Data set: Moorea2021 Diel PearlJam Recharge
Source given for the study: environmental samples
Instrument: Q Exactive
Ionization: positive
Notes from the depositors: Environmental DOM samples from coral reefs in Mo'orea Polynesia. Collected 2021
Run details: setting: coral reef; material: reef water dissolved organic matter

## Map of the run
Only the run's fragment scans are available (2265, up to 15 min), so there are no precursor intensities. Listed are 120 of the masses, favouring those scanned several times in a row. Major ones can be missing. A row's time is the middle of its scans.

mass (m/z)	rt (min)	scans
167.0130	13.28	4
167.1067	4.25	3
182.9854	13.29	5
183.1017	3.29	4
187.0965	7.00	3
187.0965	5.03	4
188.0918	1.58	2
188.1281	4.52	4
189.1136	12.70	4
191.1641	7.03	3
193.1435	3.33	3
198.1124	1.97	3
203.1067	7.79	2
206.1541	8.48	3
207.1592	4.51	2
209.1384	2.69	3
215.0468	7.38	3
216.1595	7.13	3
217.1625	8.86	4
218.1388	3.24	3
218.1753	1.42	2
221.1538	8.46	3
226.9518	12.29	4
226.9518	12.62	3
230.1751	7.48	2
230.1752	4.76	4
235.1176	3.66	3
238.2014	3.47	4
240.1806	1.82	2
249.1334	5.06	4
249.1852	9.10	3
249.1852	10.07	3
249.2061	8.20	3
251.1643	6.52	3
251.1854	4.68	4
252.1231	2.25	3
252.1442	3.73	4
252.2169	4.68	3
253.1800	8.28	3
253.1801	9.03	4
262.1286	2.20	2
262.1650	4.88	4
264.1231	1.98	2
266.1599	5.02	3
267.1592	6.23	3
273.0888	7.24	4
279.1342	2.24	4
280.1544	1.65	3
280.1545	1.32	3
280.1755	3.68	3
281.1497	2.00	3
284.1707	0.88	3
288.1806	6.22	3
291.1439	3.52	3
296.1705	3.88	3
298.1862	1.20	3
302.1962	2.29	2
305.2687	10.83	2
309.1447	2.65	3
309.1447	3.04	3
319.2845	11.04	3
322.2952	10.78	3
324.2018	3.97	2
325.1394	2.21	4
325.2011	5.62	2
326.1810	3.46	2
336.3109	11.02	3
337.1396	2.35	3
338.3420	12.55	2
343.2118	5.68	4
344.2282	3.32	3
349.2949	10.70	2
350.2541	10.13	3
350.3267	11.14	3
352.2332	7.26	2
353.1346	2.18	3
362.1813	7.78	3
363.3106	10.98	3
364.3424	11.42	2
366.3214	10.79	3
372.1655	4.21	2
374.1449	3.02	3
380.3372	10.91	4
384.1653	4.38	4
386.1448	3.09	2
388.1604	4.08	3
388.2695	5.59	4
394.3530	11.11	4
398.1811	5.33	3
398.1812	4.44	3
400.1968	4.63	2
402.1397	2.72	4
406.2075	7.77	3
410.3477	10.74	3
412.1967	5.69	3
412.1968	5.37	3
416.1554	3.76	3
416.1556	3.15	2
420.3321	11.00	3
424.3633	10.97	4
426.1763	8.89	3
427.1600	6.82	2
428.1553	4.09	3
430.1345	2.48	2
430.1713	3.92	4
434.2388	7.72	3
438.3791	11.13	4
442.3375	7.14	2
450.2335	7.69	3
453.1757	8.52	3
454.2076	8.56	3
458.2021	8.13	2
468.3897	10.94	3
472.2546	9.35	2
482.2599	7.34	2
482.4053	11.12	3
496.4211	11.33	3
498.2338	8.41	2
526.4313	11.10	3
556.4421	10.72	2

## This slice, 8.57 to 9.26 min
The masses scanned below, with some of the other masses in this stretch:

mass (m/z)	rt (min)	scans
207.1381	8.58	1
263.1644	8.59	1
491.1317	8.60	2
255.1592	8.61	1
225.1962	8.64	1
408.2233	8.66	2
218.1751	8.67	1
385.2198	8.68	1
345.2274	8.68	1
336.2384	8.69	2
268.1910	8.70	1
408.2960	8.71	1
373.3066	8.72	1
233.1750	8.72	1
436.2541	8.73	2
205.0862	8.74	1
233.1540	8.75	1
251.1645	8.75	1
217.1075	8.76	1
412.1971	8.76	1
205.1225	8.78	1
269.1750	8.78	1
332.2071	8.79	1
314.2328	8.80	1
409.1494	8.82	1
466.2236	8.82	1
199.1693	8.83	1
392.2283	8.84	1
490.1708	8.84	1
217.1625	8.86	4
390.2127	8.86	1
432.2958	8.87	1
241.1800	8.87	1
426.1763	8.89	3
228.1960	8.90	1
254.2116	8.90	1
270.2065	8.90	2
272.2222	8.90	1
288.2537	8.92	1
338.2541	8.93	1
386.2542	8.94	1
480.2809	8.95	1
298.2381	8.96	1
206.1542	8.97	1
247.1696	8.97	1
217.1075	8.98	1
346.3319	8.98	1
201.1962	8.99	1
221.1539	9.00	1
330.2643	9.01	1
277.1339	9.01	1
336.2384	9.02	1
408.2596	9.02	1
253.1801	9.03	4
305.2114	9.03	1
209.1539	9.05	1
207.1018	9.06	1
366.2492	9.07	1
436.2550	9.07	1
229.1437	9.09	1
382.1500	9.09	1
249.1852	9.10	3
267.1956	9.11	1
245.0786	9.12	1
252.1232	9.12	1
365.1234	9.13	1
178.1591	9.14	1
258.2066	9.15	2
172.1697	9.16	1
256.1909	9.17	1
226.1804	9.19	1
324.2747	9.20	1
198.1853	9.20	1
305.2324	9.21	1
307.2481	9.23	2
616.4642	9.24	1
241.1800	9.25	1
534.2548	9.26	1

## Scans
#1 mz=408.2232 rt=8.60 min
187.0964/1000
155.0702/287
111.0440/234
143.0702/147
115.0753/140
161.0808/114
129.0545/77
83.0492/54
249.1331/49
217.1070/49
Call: C18H34NO9+; most likely C18H30O9 as [M+NH4]+. No structure assigned.
Peaks:
  83.0492 C5H7O+
  111.0440 C6H7O2+
  115.0753 C6H11O2+
  129.0545 C6H9O3+
  143.0702 C7H11O3+
  155.0702 C8H11O3+
  161.0808 C7H13O4+
  187.0964 C9H15O4+
  217.1070 C10H17O5+
  249.1331 C11H21O6+
Candidates for C18H30O9 [M+NH4]+, with the chance of each:
  COC(=O)CCCCC(=O)OCCOCCOC(=O)CCCCC(=O)OC (in silico), p=0.16
  CCCC(C(=O)OC)C(=O)OCCOCCOC(=O)C(CCC)C(=O)OC, p=0.05
  COC(=O)C(C(=O)OCCOCCOC(=O)C(C(=O)OC)C(C)C)C(C)C, p=0.05
  something else, p=0.74

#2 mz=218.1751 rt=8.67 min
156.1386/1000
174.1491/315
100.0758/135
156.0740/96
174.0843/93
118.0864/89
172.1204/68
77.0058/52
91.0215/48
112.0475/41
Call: C11H24NO3+; most likely C11H23NO3 as [M+H]+. No structure assigned.
Peaks:
  100.0758 C5H10NO+
  118.0864 C5H12NO2+
  156.1386 C9H18NO+ (C2H6O2 lost)
  174.1491 C9H20NO2+ (C2H4O lost)

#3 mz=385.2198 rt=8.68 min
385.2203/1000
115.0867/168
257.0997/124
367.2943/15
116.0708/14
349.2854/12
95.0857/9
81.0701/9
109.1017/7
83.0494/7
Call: Small ions: 116.0708 C5H10NO2+, 115.0867 C5H11N2O+, 95.0857 C7H11+, 81.0701 C6H9+. No confident formula. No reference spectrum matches.

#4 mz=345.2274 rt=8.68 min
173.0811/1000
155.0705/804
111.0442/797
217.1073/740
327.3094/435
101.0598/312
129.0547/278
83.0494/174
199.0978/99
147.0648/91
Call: C18H33O6+; most likely C18H32O6 as [M+H]+. No structure assigned.
Peaks:
  83.0494 C5H7O+
  101.0598 C5H9O2+
  111.0442 C6H7O2+
  129.0547 C6H9O3+
  147.0648 C6H11O4+
  155.0705 C8H11O3+
  173.0811 C8H13O4+
  217.1073 C10H17O5+

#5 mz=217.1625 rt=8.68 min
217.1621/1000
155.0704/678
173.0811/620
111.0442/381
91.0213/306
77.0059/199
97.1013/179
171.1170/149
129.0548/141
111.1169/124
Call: Best ion formula, uncertain: C12H25OS+. This spectrum alone may not be enough to confirm it.

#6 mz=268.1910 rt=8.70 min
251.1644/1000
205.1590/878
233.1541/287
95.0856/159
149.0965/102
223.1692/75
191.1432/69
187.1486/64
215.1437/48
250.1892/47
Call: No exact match. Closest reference: Ambrosic acid, C=C(C(=O)O)C1CC2(C)C(=O)CCC23OC1CC3C ([M+NH4]+ 282.1700), shifted by -13.9793 (+H2 -O). That gives C15H22O3 ([M+NH4]+). Treat the relationship as a lead only.
Peaks:
  95.0856 C7H11+
  149.0965 C10H13O+
  187.1486 C14H19+
  191.1432 C13H19O+ (C2H7NO2 lost)
  205.1590 C14H21O+ (CH5NO2 lost)
  215.1437 C15H19O+ (2 H2O + NH3 lost)
  233.1541 C15H21O2+ (H2O + NH3 lost)
  251.1644 C15H23O3+ (NH3 lost)

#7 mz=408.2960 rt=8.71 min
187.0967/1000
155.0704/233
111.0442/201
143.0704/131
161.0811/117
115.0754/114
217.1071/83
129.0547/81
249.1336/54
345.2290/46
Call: C20H42NO7+; most likely C20H38O7 as [M+NH4]+. No structure assigned.
Peaks:
  111.0442 C6H7O2+
  115.0754 C6H11O2+
  129.0547 C6H9O3+
  143.0704 C7H11O3+
  155.0704 C8H11O3+
  161.0811 C7H13O4+
  187.0967 C9H15O4+
  217.1071 C10H17O5+
  249.1336 C11H21O6+

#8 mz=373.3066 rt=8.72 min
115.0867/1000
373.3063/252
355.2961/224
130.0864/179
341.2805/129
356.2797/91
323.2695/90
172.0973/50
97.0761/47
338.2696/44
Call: C20H41N2O4+; most likely C20H40N2O4 as [M+H]+. No structure assigned.
Peaks:
  97.0761 C5H9N2+
  115.0867 C5H11N2O+
  130.0864 C6H12NO2+
  172.0973 C8H14NO3+
  323.2695 C19H35N2O2+
  338.2696 C20H36NO3+ (H2O + NH3 lost)
  341.2805 C19H37N2O3+ (CH4O lost)
  355.2961 C20H39N2O3+ (H2O lost)
  356.2797 C20H38NO4+ (NH3 lost)
  373.3063 C20H41N2O4+ (precursor)
Candidates for C20H40N2O4 [M+H]+, with the chance of each:
  CCCCCCCCCCCCC(O)CC(=O)NC(CCCN)C(=O)O (in silico), p=0.06
  something else, p=0.94

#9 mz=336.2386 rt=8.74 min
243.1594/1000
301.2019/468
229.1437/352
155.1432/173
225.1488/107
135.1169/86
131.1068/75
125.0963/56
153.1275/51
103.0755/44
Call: C16H34NO6+; most likely C16H30O6 as [M+NH4]+. No structure assigned.
Peaks:
  103.0755 C5H11O2+
  125.0963 C8H13O+
  131.1068 C7H15O2+
  135.1169 C10H15+
  153.1275 C10H17O+
  155.1432 C10H19O+
  225.1488 C13H21O3+
  243.1594 C13H23O4+
  301.2019 C16H29O5+ (H2O + NH3 lost)

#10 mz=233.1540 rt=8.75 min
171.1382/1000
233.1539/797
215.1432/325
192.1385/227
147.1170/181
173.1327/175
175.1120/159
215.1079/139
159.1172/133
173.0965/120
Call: Appears at about the same time as scan 6, and together they fit one molecule, C15H22O3, as [M+NH4]+ there and [M+H-H2O]+ here. The ion is then C15H21O2+.
Peaks:
  147.1170 C11H15+ (C4H6O2 lost)
  159.1172 C12H15+ (C3H6O2 lost)
  173.0965 C12H13O+ (C3H8O lost)
  173.1327 C13H17+ (C2H4O2 lost)
  175.1120 C12H15O+ (C3H6O lost)
  215.1432 C15H19O+ (H2O lost)
  233.1539 C15H21O2+ (precursor)

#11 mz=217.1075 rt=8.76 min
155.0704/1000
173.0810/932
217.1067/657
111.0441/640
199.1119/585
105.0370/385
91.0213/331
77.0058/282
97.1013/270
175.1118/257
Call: Best ion formula, uncertain: C10H17O5+.
Peaks:
  97.1013 C7H13+
  111.0441 C6H7O2+
  155.0704 C8H11O3+ (C2H6O2 lost)
  173.0810 C8H13O4+ (C2H4O lost)
  217.1067 C10H17O5+ (precursor)

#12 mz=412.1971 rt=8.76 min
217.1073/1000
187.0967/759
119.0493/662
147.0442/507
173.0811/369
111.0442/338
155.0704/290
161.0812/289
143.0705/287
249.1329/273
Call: C20H30NO8+; most likely C20H26O8 as [M+NH4]+. No structure assigned.
Peaks:
  111.0442 C6H7O2+
  119.0493 C8H7O+
  143.0705 C7H11O3+
  147.0442 C9H7O2+
  155.0704 C8H11O3+
  161.0812 C7H13O4+
  173.0811 C8H13O4+
  187.0967 C9H15O4+
  217.1073 C10H17O5+
  249.1329 C11H21O6+

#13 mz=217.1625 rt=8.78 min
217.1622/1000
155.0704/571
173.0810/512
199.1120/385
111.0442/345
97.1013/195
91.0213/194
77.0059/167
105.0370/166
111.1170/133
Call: Best ion formula, uncertain: C12H25OS+. This spectrum alone may not be enough to confirm it.

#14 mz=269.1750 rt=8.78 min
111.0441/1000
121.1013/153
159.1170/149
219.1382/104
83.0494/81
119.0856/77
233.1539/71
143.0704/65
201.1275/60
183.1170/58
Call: C15H25O4+; most likely C15H24O4 as [M+H]+. No structure assigned.
Peaks:
  83.0494 C5H7O+
  111.0441 C6H7O2+
  119.0856 C9H11+
  121.1013 C9H13+
  143.0704 C7H11O3+
  159.1170 C12H15+
  183.1170 C14H15+
  201.1275 C14H17O+
  219.1382 C14H19O2+
  233.1539 C15H21O2+ (2 H2O lost)

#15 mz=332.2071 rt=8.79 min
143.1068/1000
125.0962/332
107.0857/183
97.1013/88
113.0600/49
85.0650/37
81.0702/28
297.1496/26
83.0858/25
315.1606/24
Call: Best ion formula, uncertain: C16H30NO6+.
Peaks:
  97.1013 C7H13+
  107.0857 C8H11+
  113.0600 C6H9O2+
  125.0962 C8H13O+
  143.1068 C8H15O2+

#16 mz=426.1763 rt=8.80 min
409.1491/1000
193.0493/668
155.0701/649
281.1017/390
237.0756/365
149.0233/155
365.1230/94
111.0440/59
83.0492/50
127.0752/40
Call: C20H28NO9+; most likely C20H24O9 as [M+NH4]+. No structure assigned.
Peaks:
  83.0492 C5H7O+
  111.0440 C6H7O2+
  127.0752 C7H11O2+
  149.0233 C8H5O3+
  155.0701 C8H11O3+
  193.0493 C10H9O4+
  237.0756 C12H13O5+
  281.1017 C14H17O6+
  365.1230 C18H21O8+ (C2H7NO lost)
  409.1491 C20H25O9+ (NH3 lost)
Candidates for C20H24O9 [M+NH4]+, with the chance of each:
  O=C1CCCCC(=O)OCCOC(=O)c2cccc(c2)C(=O)OCCOCCO1, p=0.10
  O=C1CCCCC(=O)OCCOC(=O)c2ccccc2C(=O)OCCOCCO1, p=0.05
  something else, p=0.85

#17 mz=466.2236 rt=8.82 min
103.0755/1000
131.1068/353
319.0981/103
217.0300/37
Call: Small ions: 131.1068 C7H15O2+, 103.0755 C5H11O2+. Ranked ion formulas (unconfirmed): C22H37NNaO6S+, score 0.21. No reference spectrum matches.

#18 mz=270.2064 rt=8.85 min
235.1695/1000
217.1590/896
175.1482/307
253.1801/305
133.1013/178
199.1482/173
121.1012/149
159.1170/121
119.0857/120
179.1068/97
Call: C15H28NO3+; most likely C15H24O3 as [M+NH4]+. No structure assigned.
Peaks:
  119.0857 C9H11+
  121.1012 C9H13+
  133.1013 C10H13+
  159.1170 C12H15+
  175.1482 C13H19+
  199.1482 C15H19+
  217.1590 C15H21O+ (2 H2O + NH3 lost)
  235.1695 C15H23O2+ (H2O + NH3 lost)
  253.1801 C15H25O3+ (NH3 lost)

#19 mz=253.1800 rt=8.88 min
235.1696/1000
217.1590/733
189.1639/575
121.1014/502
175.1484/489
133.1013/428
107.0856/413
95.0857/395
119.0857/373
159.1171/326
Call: The ion is C15H25O3+.
Peaks:
  95.0857 C7H11+
  107.0856 C8H11+
  119.0857 C9H11+
  121.1014 C9H13+
  133.1013 C10H13+
  159.1171 C12H15+
  175.1484 C13H19+ (C2H6O3 lost)
  189.1639 C14H21+ (CH2O2 + H2O lost)
  217.1590 C15H21O+ (2 H2O lost)
  235.1696 C15H23O2+ (H2O lost)

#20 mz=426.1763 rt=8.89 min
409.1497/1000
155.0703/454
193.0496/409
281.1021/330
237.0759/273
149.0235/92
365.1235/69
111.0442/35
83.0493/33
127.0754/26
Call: C20H28NO9+; most likely C20H24O9 as [M+NH4]+. No structure assigned.
Peaks:
  149.0235 C8H5O3+
  155.0703 C8H11O3+
  193.0496 C10H9O4+
  237.0759 C12H13O5+
  281.1021 C14H17O6+
  365.1235 C18H21O8+ (C2H7NO lost)
  409.1497 C20H25O9+ (NH3 lost)
Candidates for C20H24O9 [M+NH4]+, with the chance of each:
  O=C1CCCCC(=O)OCCOC(=O)c2cccc(c2)C(=O)OCCOCCO1, p=0.10
  O=C1CCCCC(=O)OCCOC(=O)c2ccccc2C(=O)OCCOCCO1, p=0.05
  something else, p=0.85

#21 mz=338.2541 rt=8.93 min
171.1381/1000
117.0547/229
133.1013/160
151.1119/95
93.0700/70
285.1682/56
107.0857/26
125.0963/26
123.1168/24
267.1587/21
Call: C16H36NO6+; most likely C16H32O6 as [M+NH4]+. No structure assigned. A better scan would help confirm this.
Peaks:
  93.0700 C7H9+
  117.0547 C5H9O3+
  133.1013 C10H13+
  151.1119 C10H15O+
  171.1381 C10H19O2+

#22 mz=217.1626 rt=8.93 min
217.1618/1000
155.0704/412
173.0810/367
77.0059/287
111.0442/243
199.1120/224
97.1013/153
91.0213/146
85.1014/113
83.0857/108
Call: Best ion formula, uncertain: C12H25OS+. This spectrum alone may not be enough to confirm it.

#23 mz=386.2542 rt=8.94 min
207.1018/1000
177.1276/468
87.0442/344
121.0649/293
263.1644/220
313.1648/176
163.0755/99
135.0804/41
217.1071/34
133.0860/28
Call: [M+NH4]+ of C20H32O6, probably Cc1cc(CCC(=O)OCCOCCOCCO)cc(C(C)(C)C)c1O.
Peaks:
  87.0442 C4H7O2+
  121.0649 C8H9O+
  135.0804 C9H11O+
  163.0755 C10H11O2+
  177.1276 C12H17O+
  207.1018 C12H15O3+
  313.1648 C16H25O6+ (C4H11N lost)
Candidates for C20H32O6 [M+NH4]+, with the chance of each:
  Cc1cc(CCC(=O)OCCOCCOCCO)cc(C(C)(C)C)c1O, p=0.80
  something else, p=0.20

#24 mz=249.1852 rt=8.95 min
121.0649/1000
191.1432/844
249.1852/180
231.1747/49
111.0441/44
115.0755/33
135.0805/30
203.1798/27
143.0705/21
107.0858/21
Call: The ion is C16H25O2+.
Peaks:
  111.0441 C6H7O2+
  121.0649 C8H9O+
  191.1432 C13H19O+ (C3H6O lost)
  231.1747 C16H23O+ (H2O lost)
  249.1852 C16H25O2+ (precursor)

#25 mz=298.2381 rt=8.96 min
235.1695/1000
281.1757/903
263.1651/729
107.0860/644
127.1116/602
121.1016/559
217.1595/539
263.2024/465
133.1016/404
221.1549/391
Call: Best ion formula, uncertain: C17H32NO3+.
Peaks:
  107.0860 C8H11+
  121.1016 C9H13+
  127.1116 C8H15O+
  133.1016 C10H13+
  217.1595 C15H21O+
  235.1695 C15H23O2+

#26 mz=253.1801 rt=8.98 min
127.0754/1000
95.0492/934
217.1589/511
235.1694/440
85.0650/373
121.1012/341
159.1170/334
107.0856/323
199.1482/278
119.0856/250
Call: The ion is C15H25O3+.
Peaks:
  85.0650 C5H9O+
  95.0492 C6H7O+
  107.0856 C8H11+
  119.0856 C9H11+
  121.1012 C9H13+
  127.0754 C7H11O2+
  159.1170 C12H15+
  199.1482 C15H19+ (3 H2O lost)
  217.1589 C15H21O+ (2 H2O lost)
  235.1694 C15H23O2+ (H2O lost)

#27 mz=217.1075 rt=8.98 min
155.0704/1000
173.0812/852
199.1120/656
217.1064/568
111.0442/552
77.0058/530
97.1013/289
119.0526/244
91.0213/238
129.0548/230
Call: Best ion formula, uncertain: C10H17O5+. May be an in-source fragment.
Peaks:
  97.1013 C7H13+
  111.0442 C6H7O2+
  129.0548 C6H9O3+ (C4H8O2 lost)
  155.0704 C8H11O3+ (C2H6O2 lost)
  173.0812 C8H13O4+ (C2H4O lost)
  217.1064 C10H17O5+ (precursor)

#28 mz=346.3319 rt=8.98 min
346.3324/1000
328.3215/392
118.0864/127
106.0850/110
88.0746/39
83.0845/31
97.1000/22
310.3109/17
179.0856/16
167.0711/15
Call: Mass differences fit H2O to 328.3215. Ranked ion formulas (unconfirmed): C20H44NO3+, score 0.88. The first would be C20H43NO3 as [M+H]+. Assuming C20H44NO3+: peaks explained: 328.3215 C20H42NO2+, 310.3109 C20H40NO+, 118.0864 C5H12NO2+. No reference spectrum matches.

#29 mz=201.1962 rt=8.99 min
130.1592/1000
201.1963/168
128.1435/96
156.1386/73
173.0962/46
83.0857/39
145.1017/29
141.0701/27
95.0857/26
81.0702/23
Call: C11H25N2O+; most likely C11H24N2O as [M+H]+. No structure assigned.
Peaks:
  128.1435 C8H18N+ (C3H7NO lost)
  130.1592 C8H20N+ (C3H5NO lost)
  156.1386 C9H18NO+ (C2H7N lost)
  201.1963 C11H25N2O+ (precursor)

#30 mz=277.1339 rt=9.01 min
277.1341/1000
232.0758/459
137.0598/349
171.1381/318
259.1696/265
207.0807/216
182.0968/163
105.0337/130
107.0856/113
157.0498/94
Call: Mass differences fit C2H7N to 232.0758. Small ions: 107.0856 C8H11+. No confident formula. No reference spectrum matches.

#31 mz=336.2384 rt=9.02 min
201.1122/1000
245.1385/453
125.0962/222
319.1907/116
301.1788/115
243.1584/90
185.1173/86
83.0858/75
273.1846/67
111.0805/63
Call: C16H34NO6+; most likely C16H30O6 as [M+NH4]+. No structure assigned. Some main peaks are unassigned, so the spectrum may be mixed.

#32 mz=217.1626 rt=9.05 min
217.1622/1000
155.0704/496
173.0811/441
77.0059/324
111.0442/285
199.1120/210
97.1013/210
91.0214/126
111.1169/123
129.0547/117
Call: Best ion formula, uncertain: C12H25OS+. This spectrum alone may not be enough to confirm it.

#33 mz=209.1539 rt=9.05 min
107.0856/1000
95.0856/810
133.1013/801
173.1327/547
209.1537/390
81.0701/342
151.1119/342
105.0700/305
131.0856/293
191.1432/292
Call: The ion is C13H21O2+.
Peaks:
  81.0701 C6H9+
  95.0856 C7H11+
  105.0700 C8H9+
  107.0856 C8H11+
  131.0856 C10H11+
  133.1013 C10H13+ (C3H8O2 lost)
  151.1119 C10H15O+ (C3H6O lost)
  173.1327 C13H17+ (2 H2O lost)
  191.1432 C13H19O+ (H2O lost)
  209.1537 C13H21O2+ (precursor)

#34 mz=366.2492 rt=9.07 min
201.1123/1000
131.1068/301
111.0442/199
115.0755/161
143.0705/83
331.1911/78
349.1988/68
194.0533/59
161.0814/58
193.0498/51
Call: C17H36NO7+; most likely C17H32O7 as [M+NH4]+. No structure assigned.
Peaks:
  111.0442 C6H7O2+
  115.0755 C6H11O2+
  131.1068 C7H15O2+
  143.0705 C7H11O3+
  161.0814 C7H13O4+
  201.1123 C10H17O4+

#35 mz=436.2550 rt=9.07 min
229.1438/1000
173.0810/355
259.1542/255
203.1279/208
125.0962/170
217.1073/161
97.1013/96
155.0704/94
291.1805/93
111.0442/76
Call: C20H38NO9+; most likely C20H34O9 as [M+NH4]+. No structure assigned.
Peaks:
  97.1013 C7H13+
  111.0442 C6H7O2+
  125.0962 C8H13O+
  155.0704 C8H11O3+
  173.0810 C8H13O4+
  203.1279 C10H19O4+
  217.1073 C10H17O5+
  229.1438 C12H21O4+
  259.1542 C13H23O5+
  291.1805 C14H27O6+

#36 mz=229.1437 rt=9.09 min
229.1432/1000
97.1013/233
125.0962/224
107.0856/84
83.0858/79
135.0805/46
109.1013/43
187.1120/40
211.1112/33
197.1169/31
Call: The ion is C12H21O4+.
Peaks:
  83.0858 C6H11+
  97.1013 C7H13+
  107.0856 C8H11+
  109.1013 C8H13+
  125.0962 C8H13O+
  135.0805 C9H11O+
  197.1169 C11H17O3+ (CH4O lost)
  229.1432 C12H21O4+ (precursor)

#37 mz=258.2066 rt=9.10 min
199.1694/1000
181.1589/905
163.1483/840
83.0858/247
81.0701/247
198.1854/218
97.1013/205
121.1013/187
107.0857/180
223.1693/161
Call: The ion is C14H28NO3+.
Peaks:
  81.0701 C6H9+
  83.0858 C6H11+
  97.1013 C7H13+
  107.0857 C8H11+
  121.1013 C9H13+
  163.1483 C12H19+
  181.1589 C12H21O+ (C2H7NO2 lost)
  198.1854 C12H24NO+ (C2H4O2 lost)
  199.1694 C12H23O2+ (C2H5NO lost)
  223.1693 C14H23O2+ (H2O + NH3 lost)

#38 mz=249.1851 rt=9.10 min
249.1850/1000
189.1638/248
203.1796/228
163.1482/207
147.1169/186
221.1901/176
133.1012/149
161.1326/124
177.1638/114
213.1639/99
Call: The ion is C16H25O2+.
Peaks:
  133.1012 C10H13+
  147.1169 C11H15+
  161.1326 C12H17+ (C4H8O2 lost)
  163.1482 C12H19+ (C4H6O2 lost)
  177.1638 C13H21+ (C3H4O2 lost)
  189.1638 C14H21+ (C2H4O2 lost)
  203.1796 C15H23+ (CH2O2 lost)
  213.1639 C16H21+ (2 H2O lost)
  221.1901 C15H25O+ (CO lost)
  249.1850 C16H25O2+ (precursor)

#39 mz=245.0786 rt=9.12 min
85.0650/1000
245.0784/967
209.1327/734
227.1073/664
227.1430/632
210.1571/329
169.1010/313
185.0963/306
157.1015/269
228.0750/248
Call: Best ion formula, uncertain: C12H14NaO4+. A better scan would help confirm this.

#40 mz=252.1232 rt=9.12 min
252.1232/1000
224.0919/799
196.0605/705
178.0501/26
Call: [M+H]+ of C13H17NO4, probably CCOC(=O)c1cc(C(=O)OCC)c(C)nc1C.
Peaks:
  196.0605 C9H10NO4+ (C4H8 lost)
  224.0919 C11H14NO4+ (C2H4 lost)
  252.1232 C13H18NO4+ (precursor)
Candidates for C13H17NO4 [M+H]+, with the chance of each:
  CCOC(=O)c1cc(C(=O)OCC)c(C)nc1C, p=0.73
  diethyl 2-ethylpyridine-3,5-dicarboxylate, CCOC(=O)c1cnc(CC)c(C(=O)OCC)c1, p=0.08
  something else, p=0.19

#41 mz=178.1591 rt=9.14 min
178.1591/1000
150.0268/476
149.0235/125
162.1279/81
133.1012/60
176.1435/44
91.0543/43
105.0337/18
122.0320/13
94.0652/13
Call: The ion is C12H20N+.

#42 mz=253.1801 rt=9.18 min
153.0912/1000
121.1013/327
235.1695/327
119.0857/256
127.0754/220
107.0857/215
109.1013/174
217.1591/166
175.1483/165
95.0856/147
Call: C15H25O3+; most likely C15H24O3 as [M+H]+. No structure assigned.
Peaks:
  95.0856 C7H11+
  107.0857 C8H11+
  109.1013 C8H13+
  119.0857 C9H11+
  121.1013 C9H13+
  127.0754 C7H11O2+
  153.0912 C9H13O2+
  175.1483 C13H19+ (C2H6O3 lost)
  217.1591 C15H21O+ (2 H2O lost)
  235.1695 C15H23O2+ (H2O lost)

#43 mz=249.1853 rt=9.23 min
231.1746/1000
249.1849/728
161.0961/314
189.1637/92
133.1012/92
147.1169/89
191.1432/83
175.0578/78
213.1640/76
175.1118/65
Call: C16H25O2+; most likely C16H24O2 as [M+H]+. No structure assigned.
Peaks:
  133.1012 C10H13+
  147.1169 C11H15+
  161.0961 C11H13O+ (C5H12O lost)
  175.1118 C12H15O+ (C4H10O lost)
  189.1637 C14H21+ (C2H4O2 lost)
  191.1432 C13H19O+ (C3H6O lost)
  213.1640 C16H21+ (2 H2O lost)
  231.1746 C16H23O+ (H2O lost)
  249.1849 C16H25O2+ (precursor)

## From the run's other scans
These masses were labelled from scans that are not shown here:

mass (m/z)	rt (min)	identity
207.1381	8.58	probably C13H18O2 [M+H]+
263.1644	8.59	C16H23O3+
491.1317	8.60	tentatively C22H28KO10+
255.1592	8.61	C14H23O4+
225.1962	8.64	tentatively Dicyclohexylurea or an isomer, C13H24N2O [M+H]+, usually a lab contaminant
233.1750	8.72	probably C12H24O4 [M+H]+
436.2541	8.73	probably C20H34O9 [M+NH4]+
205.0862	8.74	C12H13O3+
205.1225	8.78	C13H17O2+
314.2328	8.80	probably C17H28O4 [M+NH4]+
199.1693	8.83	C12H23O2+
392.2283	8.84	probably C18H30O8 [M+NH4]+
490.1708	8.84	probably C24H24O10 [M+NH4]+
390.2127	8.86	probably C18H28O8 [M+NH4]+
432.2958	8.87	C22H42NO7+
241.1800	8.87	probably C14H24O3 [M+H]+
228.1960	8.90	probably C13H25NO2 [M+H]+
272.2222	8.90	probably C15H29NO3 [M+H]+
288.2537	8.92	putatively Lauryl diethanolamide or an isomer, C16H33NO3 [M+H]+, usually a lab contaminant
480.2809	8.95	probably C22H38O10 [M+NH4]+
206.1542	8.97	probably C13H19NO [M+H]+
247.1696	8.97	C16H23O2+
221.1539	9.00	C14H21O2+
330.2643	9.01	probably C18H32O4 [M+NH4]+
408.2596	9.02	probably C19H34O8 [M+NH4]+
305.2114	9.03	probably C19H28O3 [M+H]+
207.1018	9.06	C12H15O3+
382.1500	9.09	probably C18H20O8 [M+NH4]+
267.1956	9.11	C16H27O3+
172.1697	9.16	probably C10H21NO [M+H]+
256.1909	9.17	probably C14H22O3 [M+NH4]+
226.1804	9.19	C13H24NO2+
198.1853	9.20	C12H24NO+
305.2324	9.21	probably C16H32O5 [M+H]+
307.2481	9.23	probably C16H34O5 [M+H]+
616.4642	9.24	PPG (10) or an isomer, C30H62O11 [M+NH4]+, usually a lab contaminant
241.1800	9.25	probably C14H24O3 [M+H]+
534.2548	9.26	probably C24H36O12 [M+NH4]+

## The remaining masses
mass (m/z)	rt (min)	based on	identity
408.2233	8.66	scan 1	probably C18H30O9 [M+NH4]+
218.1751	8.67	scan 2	probably C11H23NO3 [M+H]+
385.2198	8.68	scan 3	not assigned
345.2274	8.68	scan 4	probably C18H32O6 [M+H]+
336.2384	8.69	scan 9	probably C16H30O6 [M+NH4]+
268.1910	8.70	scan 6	probably C15H22O3 [M+NH4]+
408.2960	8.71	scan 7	probably C20H38O7 [M+NH4]+
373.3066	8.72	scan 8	probably C20H40N2O4 [M+H]+
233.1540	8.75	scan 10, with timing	probably [M+H-H2O]+ of the molecule that gives 268.1910 (C15H22O3)
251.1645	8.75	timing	probably [M+H]+ of the molecule that gives 268.1910 (C15H22O3)
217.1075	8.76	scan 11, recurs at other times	tentatively C10H17O5+ (perhaps background, or a peak's tail)
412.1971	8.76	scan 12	probably C20H26O8 [M+NH4]+
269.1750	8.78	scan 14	probably C15H24O4 [M+H]+
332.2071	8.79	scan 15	tentatively C16H30NO6+
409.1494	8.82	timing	probably [M+H]+ of the molecule that gives 426.1763 (C20H24O9)
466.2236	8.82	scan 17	not assigned
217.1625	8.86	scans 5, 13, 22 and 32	tentatively C12H25OS+
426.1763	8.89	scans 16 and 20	probably C20H24O9 [M+NH4]+
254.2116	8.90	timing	probably [M+H-H2O]+ of the molecule that gives 272.2222 (C15H29NO3)
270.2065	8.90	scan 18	probably C15H24O3 [M+NH4]+
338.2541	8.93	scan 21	probably C16H32O6 [M+NH4]+
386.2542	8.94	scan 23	likely Cc1cc(CCC(=O)OCCOCCOCCO)cc(C(C)(C)C)c1O, C20H32O6 [M+NH4]+, usually a lab contaminant
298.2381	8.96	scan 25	tentatively C17H32NO3+
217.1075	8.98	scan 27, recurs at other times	tentatively C10H17O5+ (perhaps background, or a peak's tail)
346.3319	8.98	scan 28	not assigned
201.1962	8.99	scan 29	probably C11H24N2O [M+H]+
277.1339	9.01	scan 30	not assigned
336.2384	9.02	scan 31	probably C16H30O6 [M+NH4]+ (the spectrum may be mixed)
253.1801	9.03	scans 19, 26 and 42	probably C15H24O3 [M+H]+
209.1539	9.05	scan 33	C13H21O2+
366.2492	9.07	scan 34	probably C17H32O7 [M+NH4]+
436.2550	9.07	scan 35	probably C20H34O9 [M+NH4]+
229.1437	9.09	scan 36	C12H21O4+
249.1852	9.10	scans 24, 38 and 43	probably C16H24O2 [M+H]+
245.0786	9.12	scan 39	tentatively C12H14NaO4+
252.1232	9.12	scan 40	likely CCOC(=O)c1cc(C(=O)OCC)c(C)nc1C, C13H17NO4 [M+H]+
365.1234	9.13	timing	probably [M+H]+ of the molecule that gives 382.1500 (C18H20O8)
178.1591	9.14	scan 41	probably C12H20N+
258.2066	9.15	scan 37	C14H28NO3+
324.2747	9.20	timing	probably [M+NH4]+ of the molecule that gives 307.2481 (C16H34O5)

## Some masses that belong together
- At 8.70 min, 3 masses probably come from one molecule, C15H22O3: 268.1910 [M+NH4]+, 251.1645 [M+H]+ and 233.1540 [M+H-H2O]+.
- At 8.89 min, 2 masses probably come from one molecule, C20H24O9: 426.1763 [M+NH4]+ and 409.1494 [M+H]+.
- At 8.90 min, 2 masses probably come from one molecule, C15H29NO3: 272.2222 [M+H]+ and 254.2116 [M+H-H2O]+.
- At 9.09 min, 2 masses probably come from one molecule, C18H20O8: 382.1500 [M+NH4]+ and 365.1234 [M+H]+.
- At 9.23 min, 2 masses probably come from one molecule, C16H34O5: 307.2481 [M+H]+ and 324.2747 [M+NH4]+.